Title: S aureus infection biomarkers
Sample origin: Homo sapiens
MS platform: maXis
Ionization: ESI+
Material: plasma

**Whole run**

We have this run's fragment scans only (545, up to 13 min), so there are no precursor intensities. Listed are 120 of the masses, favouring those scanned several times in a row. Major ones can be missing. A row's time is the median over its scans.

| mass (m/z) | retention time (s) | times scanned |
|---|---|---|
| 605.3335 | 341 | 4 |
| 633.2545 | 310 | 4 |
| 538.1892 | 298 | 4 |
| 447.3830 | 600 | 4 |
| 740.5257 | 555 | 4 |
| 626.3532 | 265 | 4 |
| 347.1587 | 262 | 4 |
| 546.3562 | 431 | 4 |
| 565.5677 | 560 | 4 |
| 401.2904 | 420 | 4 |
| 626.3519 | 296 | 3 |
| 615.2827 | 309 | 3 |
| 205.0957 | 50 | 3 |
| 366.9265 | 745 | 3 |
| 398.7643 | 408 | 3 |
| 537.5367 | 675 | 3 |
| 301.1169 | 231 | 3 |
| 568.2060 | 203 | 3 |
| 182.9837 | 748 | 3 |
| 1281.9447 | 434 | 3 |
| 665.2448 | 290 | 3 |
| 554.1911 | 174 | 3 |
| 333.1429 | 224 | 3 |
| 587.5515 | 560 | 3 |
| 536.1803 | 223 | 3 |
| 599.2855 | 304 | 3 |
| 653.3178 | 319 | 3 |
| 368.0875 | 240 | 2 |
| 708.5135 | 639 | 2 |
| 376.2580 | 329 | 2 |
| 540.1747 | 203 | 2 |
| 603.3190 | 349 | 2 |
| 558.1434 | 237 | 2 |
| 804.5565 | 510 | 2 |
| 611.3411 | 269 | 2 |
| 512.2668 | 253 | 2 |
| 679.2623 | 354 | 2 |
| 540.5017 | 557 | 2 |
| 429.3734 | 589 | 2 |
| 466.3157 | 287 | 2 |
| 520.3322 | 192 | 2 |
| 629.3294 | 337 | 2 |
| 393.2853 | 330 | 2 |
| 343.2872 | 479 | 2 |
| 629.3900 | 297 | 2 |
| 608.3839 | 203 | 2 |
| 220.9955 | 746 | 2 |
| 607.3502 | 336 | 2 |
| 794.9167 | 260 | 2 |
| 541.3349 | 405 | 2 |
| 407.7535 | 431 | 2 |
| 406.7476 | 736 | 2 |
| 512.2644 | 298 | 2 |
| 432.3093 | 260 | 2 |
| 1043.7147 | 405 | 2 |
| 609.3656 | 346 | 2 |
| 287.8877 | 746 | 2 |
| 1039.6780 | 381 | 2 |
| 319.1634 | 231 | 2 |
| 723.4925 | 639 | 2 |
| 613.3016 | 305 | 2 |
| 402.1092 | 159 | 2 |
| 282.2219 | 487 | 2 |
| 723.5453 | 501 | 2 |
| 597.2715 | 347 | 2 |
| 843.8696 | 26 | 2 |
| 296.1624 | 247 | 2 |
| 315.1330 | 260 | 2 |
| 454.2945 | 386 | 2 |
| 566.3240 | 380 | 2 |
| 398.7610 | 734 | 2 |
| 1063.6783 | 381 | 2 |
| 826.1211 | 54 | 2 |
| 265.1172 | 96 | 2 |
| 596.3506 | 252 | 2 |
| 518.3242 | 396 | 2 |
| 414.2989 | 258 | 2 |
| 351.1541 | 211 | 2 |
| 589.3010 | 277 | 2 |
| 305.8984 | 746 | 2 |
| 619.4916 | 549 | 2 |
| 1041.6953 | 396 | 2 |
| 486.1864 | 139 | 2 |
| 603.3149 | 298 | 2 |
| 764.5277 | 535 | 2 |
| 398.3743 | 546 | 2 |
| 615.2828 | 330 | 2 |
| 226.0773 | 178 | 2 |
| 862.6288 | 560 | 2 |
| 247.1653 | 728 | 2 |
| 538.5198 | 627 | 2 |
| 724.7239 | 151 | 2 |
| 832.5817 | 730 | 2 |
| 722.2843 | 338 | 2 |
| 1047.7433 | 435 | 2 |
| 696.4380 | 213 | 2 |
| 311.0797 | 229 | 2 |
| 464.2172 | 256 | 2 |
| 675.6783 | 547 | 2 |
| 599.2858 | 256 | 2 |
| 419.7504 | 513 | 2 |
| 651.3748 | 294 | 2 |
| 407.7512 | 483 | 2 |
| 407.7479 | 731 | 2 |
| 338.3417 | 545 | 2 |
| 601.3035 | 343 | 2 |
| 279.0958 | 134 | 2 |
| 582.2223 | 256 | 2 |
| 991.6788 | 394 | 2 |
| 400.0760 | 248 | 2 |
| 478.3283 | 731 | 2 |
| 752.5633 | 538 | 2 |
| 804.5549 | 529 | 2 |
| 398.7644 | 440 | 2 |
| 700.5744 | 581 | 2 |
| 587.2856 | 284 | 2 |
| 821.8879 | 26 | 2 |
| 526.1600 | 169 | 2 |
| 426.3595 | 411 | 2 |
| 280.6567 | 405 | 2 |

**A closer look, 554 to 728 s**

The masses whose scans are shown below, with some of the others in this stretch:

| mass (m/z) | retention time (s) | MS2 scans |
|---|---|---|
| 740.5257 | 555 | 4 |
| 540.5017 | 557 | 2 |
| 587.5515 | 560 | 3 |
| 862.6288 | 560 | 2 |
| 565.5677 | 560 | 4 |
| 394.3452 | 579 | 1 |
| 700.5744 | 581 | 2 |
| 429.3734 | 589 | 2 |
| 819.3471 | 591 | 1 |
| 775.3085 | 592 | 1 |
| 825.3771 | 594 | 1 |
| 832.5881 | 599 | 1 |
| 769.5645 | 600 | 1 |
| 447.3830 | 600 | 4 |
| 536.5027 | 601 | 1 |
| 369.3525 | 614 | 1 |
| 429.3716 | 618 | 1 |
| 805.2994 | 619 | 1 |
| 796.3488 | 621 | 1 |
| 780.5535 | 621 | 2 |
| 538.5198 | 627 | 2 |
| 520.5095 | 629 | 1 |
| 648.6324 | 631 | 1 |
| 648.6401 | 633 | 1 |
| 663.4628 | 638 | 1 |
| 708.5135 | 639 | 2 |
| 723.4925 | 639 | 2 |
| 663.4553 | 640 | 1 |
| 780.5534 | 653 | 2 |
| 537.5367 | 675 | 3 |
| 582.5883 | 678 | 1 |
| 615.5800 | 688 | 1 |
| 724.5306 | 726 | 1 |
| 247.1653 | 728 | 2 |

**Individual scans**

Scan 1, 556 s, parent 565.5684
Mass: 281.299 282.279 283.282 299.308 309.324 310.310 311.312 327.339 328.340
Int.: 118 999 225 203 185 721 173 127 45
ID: [M+H]+ of C36H72N2O2; probably N-[2-(hexadecanoylamino)ethyl]octadecanamide, CCCCCCCCCCCCCCCCCC(=O)NCCNC(=O)CCCCCCCCCCCCCCC or a near isomer.
Assigned peaks: 327.339 C20H43N2O+; 310.310 C20H40NO+; 309.324 C20H41N2+; 282.279 C18H36NO+

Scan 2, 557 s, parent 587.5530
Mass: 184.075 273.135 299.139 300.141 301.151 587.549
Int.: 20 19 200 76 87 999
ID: Comes out with scan 1, and the two masses fit one molecule, C36H72N2O2, as [M+H]+ there and [M+Na]+ here. That would make the ion C36H72N2NaO2+.

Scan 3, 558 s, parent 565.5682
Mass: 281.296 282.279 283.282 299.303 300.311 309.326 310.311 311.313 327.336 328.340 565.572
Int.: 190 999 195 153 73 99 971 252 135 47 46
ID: [M+H]+ of C36H72N2O2; probably N-[2-(hexadecanoylamino)ethyl]octadecanamide, CCCCCCCCCCCCCCCCCC(=O)NCCNC(=O)CCCCCCCCCCCCCCC or a near isomer. Likely class: Fatty Acyls.
Assigned peaks: 327.336 C20H43N2O+; 310.311 C20H40NO+; 309.326 C20H41N2+; 299.303 C18H39N2O+; 282.279 C18H36NO+; 281.296 C18H37N2+

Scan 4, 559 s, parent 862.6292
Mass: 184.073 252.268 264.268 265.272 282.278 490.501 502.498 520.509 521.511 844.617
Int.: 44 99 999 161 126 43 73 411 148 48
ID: Likely the lipid Hex2Cer 34:1;O2 (C46H87NO13, [M+H]+).
Assigned peaks: 844.617 C46H86NO12+ (loss of H2O); 520.509 C34H66NO2+; 502.498 C34H64NO+; 490.501 C33H64NO+; 282.278 C18H36NO+; 264.268 C18H34N+; 252.268 C17H34N+

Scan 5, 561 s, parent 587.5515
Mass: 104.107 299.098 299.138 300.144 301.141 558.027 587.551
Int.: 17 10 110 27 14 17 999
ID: Comes out with scan 1, and together they fit one molecule, C36H72N2O2, as [M+H]+ there and [M+Na]+ here. That would make the ion C36H72N2NaO2+.

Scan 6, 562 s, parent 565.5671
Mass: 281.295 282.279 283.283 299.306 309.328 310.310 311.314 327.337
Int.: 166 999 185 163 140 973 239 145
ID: [M+H]+ of C36H72N2O2; probably N-[2-(hexadecanoylamino)ethyl]octadecanamide, CCCCCCCCCCCCCCCCCC(=O)NCCNC(=O)CCCCCCCCCCCCCCC or a near isomer. Likely class: Fatty Acyls.
Assigned peaks: 327.337 C20H43N2O+; 310.310 C20H40NO+; 309.328 C20H41N2+; 299.306 C18H39N2O+; 282.279 C18H36NO+; 281.295 C18H37N2+

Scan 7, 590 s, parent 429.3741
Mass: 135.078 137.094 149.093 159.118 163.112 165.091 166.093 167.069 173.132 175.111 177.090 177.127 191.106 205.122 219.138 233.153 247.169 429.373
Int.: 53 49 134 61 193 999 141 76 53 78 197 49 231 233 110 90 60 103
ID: Ion formula probably C29H49O2+. This scan alone may not settle the call.
Assigned peaks: 429.373 C29H49O2+ (precursor); 247.169 C16H23O2+ (loss of C13H26); 233.153 C15H21O2+ (loss of C14H28); 219.138 C14H19O2+; 205.122 C13H17O2+; 191.106 C12H15O2+; 177.127 C12H17O+; 177.090 C11H13O2+; 175.111 C12H15O+; 173.132 C13H17+; 165.091 C10H13O2+; 163.112 C11H15O+; 137.094 C9H13O+

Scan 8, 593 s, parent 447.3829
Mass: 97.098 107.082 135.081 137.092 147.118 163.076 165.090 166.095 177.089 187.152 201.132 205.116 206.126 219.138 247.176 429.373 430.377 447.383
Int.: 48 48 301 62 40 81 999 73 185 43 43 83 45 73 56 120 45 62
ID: C29H51O3+; most likely C29H50O3 as [M+H]+. No structure assigned. Likely class: Prenol lipids.
Ranked candidates for C29H50O3 [M+H]+: Tocopherylquinone, CC1=C(C)C(=O)C(CCC(C)(O)CCCC(C)CCCC(C)CCCC(C)C)=C(C)C1=O, p=0.50; CC1=C(C)C(=O)C2(CCC(C)CCCC(C)CCCC(C)CCCC(C)C)OC2(C)C1=O, p=0.06; CC1=C(C)C2=C(CCC(C)(CCCC(C)CCCC(C)CCCC(C)C)O2)C(C)(O)C1=O, p=0.06; Cc1c(O)c(C)c2c(c1CO)OC(C)(CCCC(C)CCCC(C)CCCC(C)C)CC2, p=0.05; CC1=C(C)C(C)(O)C(=O)C2=C1OC(C)(CCCC(C)CCCC(C)CCCC(C)C)CC2, p=0.04; not listed, p=0.29
Assigned peaks: 447.383 C29H51O3+ (precursor); 429.373 C29H49O2+ (loss of H2O); 219.138 C14H19O2+; 177.089 C11H13O2+; 165.090 C10H13O2+; 163.076 C10H11O2+; 135.081 C9H11O+

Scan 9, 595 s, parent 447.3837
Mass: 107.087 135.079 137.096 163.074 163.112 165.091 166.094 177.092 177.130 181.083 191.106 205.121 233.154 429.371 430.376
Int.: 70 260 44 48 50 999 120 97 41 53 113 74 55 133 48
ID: C29H51O3+; most likely C29H50O3 as [M+H]+. No structure assigned. Likely class: Prenol lipids.
Ranked candidates for C29H50O3 [M+H]+: Tocopherylquinone, CC1=C(C)C(=O)C(CCC(C)(O)CCCC(C)CCCC(C)CCCC(C)C)=C(C)C1=O, p=0.50; CC1=C(C)C(=O)C2(CCC(C)CCCC(C)CCCC(C)CCCC(C)C)OC2(C)C1=O, p=0.06; CC1=C(C)C2=C(CCC(C)(CCCC(C)CCCC(C)CCCC(C)C)O2)C(C)(O)C1=O, p=0.06; Cc1c(O)c(C)c2c(c1CO)OC(C)(CCCC(C)CCCC(C)CCCC(C)C)CC2, p=0.05; CC1=C(C)C(C)(O)C(=O)C2=C1OC(C)(CCCC(C)CCCC(C)CCCC(C)C)CC2, p=0.04; not listed, p=0.29
Assigned peaks: 429.371 C29H49O2+ (loss of H2O); 233.154 C15H21O2+; 205.121 C13H17O2+; 191.106 C12H15O2+; 181.083 C10H13O3+; 165.091 C10H13O2+; 163.112 C11H15O+; 163.074 C10H11O2+; 137.096 C9H13O+; 135.079 C9H11O+; 107.087 C8H11+

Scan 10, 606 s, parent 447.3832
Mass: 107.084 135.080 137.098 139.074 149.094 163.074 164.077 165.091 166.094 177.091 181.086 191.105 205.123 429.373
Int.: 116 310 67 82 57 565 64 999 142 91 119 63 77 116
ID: C29H51O3+; most likely C29H50O3 as [M+H]+. No structure assigned. Likely class: Prenol lipids.
Ranked candidates for C29H50O3 [M+H]+: Tocopherylquinone, CC1=C(C)C(=O)C(CCC(C)(O)CCCC(C)CCCC(C)CCCC(C)C)=C(C)C1=O, p=0.50; CC1=C(C)C(=O)C2(CCC(C)CCCC(C)CCCC(C)CCCC(C)C)OC2(C)C1=O, p=0.06; CC1=C(C)C2=C(CCC(C)(CCCC(C)CCCC(C)CCCC(C)C)O2)C(C)(O)C1=O, p=0.06; Cc1c(O)c(C)c2c(c1CO)OC(C)(CCCC(C)CCCC(C)CCCC(C)C)CC2, p=0.05; CC1=C(C)C(C)(O)C(=O)C2=C1OC(C)(CCCC(C)CCCC(C)CCCC(C)C)CC2, p=0.04; not listed, p=0.29
Assigned peaks: 429.373 C29H49O2+ (loss of H2O); 205.123 C13H17O2+; 191.105 C12H15O2+; 181.086 C10H13O3+; 177.091 C11H13O2+; 165.091 C10H13O2+; 163.074 C10H11O2+; 149.094 C10H13O+; 139.074 C8H11O2+; 135.080 C9H11O+; 107.084 C8H11+

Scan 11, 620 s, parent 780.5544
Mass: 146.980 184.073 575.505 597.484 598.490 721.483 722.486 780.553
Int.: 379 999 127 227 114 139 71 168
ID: Ion formula probably C42H80NNaO8P+. Likely class: Glycerophospholipids.
Assigned peaks: 780.553 C42H80NNaO8P+ (precursor); 146.980 C2H5NaO4P+

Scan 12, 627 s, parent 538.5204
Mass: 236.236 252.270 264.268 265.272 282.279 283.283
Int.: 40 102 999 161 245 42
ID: Tentatively the lipid Cer 34:1;O2 (C34H67NO3, [M+H]+). This scan alone may not settle the call.
Assigned peaks: 282.279 C18H36NO+; 264.268 C18H34N+; 252.270 C17H34N+; 236.236 C16H30N+

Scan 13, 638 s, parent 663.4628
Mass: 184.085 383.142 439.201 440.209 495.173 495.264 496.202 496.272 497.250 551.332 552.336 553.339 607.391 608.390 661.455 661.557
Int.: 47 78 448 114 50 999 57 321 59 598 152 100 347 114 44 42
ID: Likely Tris(2,4-di-tert-butylphenyl)phosphate, CC(C)(C)c1ccc(OP(=O)(Oc2ccc(C(C)(C)C)cc2C(C)(C)C)Oc2ccc(C(C)(C)C)cc2C(C)(C)C)c(C(C)(C)C)c1 (C42H63O4P, [M+H]+). Likely class: Organic phosphoric acids and derivatives.
Ranked candidates for C42H63O4P [M+H]+: Tris(2,4-di-tert-butylphenyl)phosphate, CC(C)(C)c1ccc(OP(=O)(Oc2ccc(C(C)(C)C)cc2C(C)(C)C)Oc2ccc(C(C)(C)C)cc2C(C)(C)C)c(C(C)(C)C)c1, p=0.83; not listed, p=0.17
Assigned peaks: 607.391 C38H56O4P+ (loss of C4H8); 553.339 C34H50O4P+ (loss of C8H14); 551.332 C34H48O4P+ (loss of C8H16); 495.264 C30H40O4P+ (loss of C12H24); 439.201 C26H32O4P+; 383.142 C22H24O4P+

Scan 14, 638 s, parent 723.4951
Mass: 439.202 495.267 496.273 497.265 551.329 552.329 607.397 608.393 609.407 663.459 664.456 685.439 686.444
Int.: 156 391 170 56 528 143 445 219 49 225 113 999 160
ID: Ion formula probably C39H73NaO8P+. This ion alone may not settle the call. Some main peaks are unassigned, so the spectrum may be mixed.

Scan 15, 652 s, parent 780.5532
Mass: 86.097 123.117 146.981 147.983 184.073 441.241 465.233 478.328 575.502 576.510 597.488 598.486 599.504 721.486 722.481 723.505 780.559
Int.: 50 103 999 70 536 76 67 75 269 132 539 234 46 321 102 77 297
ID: Ion formula probably C44H79NO8P+. Likely class: Glycerophospholipids.
Assigned peaks: 599.504 C39H67O4+ (loss of C5H12NO4P); 575.502 C37H67O4+; 478.328 C24H49NO6P+; 123.117 C9H15+; 86.097 C5H12N+

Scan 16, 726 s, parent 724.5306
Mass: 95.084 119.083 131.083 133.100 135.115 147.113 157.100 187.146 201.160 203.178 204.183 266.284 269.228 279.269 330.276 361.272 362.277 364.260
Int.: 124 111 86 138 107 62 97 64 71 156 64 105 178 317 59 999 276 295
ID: Composition C41H75NO7P+; not identified further. Likely class: Glycerophospholipids.
Assigned peaks: 361.272 C23H37O3+; 330.276 C22H36NO+; 279.269 C19H35O+; 269.228 C20H29+; 266.284 C18H36N+; 203.178 C15H23+; 187.146 C14H19+; 157.100 C12H13+; 135.115 C10H15+; 133.100 C10H13+; 131.083 C10H11+; 119.083 C9H11+; 95.084 C7H11+

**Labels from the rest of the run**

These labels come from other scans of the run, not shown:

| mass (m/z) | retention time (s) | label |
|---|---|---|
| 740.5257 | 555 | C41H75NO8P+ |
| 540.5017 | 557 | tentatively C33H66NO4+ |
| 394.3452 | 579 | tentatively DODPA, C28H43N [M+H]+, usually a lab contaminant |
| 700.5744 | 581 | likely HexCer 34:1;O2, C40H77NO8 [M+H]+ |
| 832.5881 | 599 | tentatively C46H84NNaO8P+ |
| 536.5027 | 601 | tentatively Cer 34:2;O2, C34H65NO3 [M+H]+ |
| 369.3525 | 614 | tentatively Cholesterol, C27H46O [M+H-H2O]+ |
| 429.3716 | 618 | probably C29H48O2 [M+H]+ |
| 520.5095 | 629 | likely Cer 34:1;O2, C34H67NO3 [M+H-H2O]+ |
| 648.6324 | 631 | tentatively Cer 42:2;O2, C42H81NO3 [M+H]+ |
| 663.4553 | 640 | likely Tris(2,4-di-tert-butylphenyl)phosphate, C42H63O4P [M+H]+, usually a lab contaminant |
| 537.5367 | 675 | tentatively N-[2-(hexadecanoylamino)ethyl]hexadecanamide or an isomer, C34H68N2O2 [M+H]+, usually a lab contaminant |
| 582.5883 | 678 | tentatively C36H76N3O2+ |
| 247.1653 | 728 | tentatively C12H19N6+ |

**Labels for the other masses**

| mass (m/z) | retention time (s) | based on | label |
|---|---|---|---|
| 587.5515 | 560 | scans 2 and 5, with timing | probably [M+Na]+ of the molecule that gives 565.5677 (likely N-[2-(hexadecanoylamino)ethyl]octadecanamide or an isomer), usually a lab contaminant |
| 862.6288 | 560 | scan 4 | likely Hex2Cer 34:1;O2, C46H87NO13 [M+H]+ |
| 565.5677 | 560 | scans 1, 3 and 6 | likely N-[2-(hexadecanoylamino)ethyl]octadecanamide or an isomer, C36H72N2O2 [M+H]+, usually a lab contaminant |
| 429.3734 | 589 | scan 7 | tentatively C29H49O2+ |
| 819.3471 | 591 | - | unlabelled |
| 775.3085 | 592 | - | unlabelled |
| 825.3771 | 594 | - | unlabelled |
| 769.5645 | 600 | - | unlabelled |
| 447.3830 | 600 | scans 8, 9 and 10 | probably C29H50O3 [M+H]+ |
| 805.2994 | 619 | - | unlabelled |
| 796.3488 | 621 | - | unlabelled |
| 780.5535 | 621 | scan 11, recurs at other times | tentatively C42H80NNaO8P+ (perhaps background, or a peak's tail) |
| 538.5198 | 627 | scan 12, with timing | probably [M+H]+ of the molecule that gives 520.5095 (likely Cer 34:1;O2) |
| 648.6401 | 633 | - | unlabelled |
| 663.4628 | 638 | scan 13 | likely Tris(2,4-di-tert-butylphenyl)phosphate, C42H63O4P [M+H]+, usually a lab contaminant |
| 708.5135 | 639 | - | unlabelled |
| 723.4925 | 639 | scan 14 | tentatively C39H73NaO8P+ (the spectrum may be mixed) |
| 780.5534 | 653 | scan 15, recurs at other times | tentatively C44H79NO8P+ (perhaps background, or a peak's tail) |
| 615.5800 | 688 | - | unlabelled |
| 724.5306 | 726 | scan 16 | C41H75NO7P+ |

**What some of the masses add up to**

- At 560 s, 2 masses probably come from one molecule, likely N-[2-(hexadecanoylamino)ethyl]octadecanamide or an isomer (C36H72N2O2), usually a lab contaminant: 565.5677 [M+H]+ and 587.5515 [M+Na]+.
- At 629 s, 2 masses probably come from one molecule, likely Cer 34:1;O2 (C34H67NO3): 520.5095 [M+H-H2O]+ and 538.5198 [M+H]+.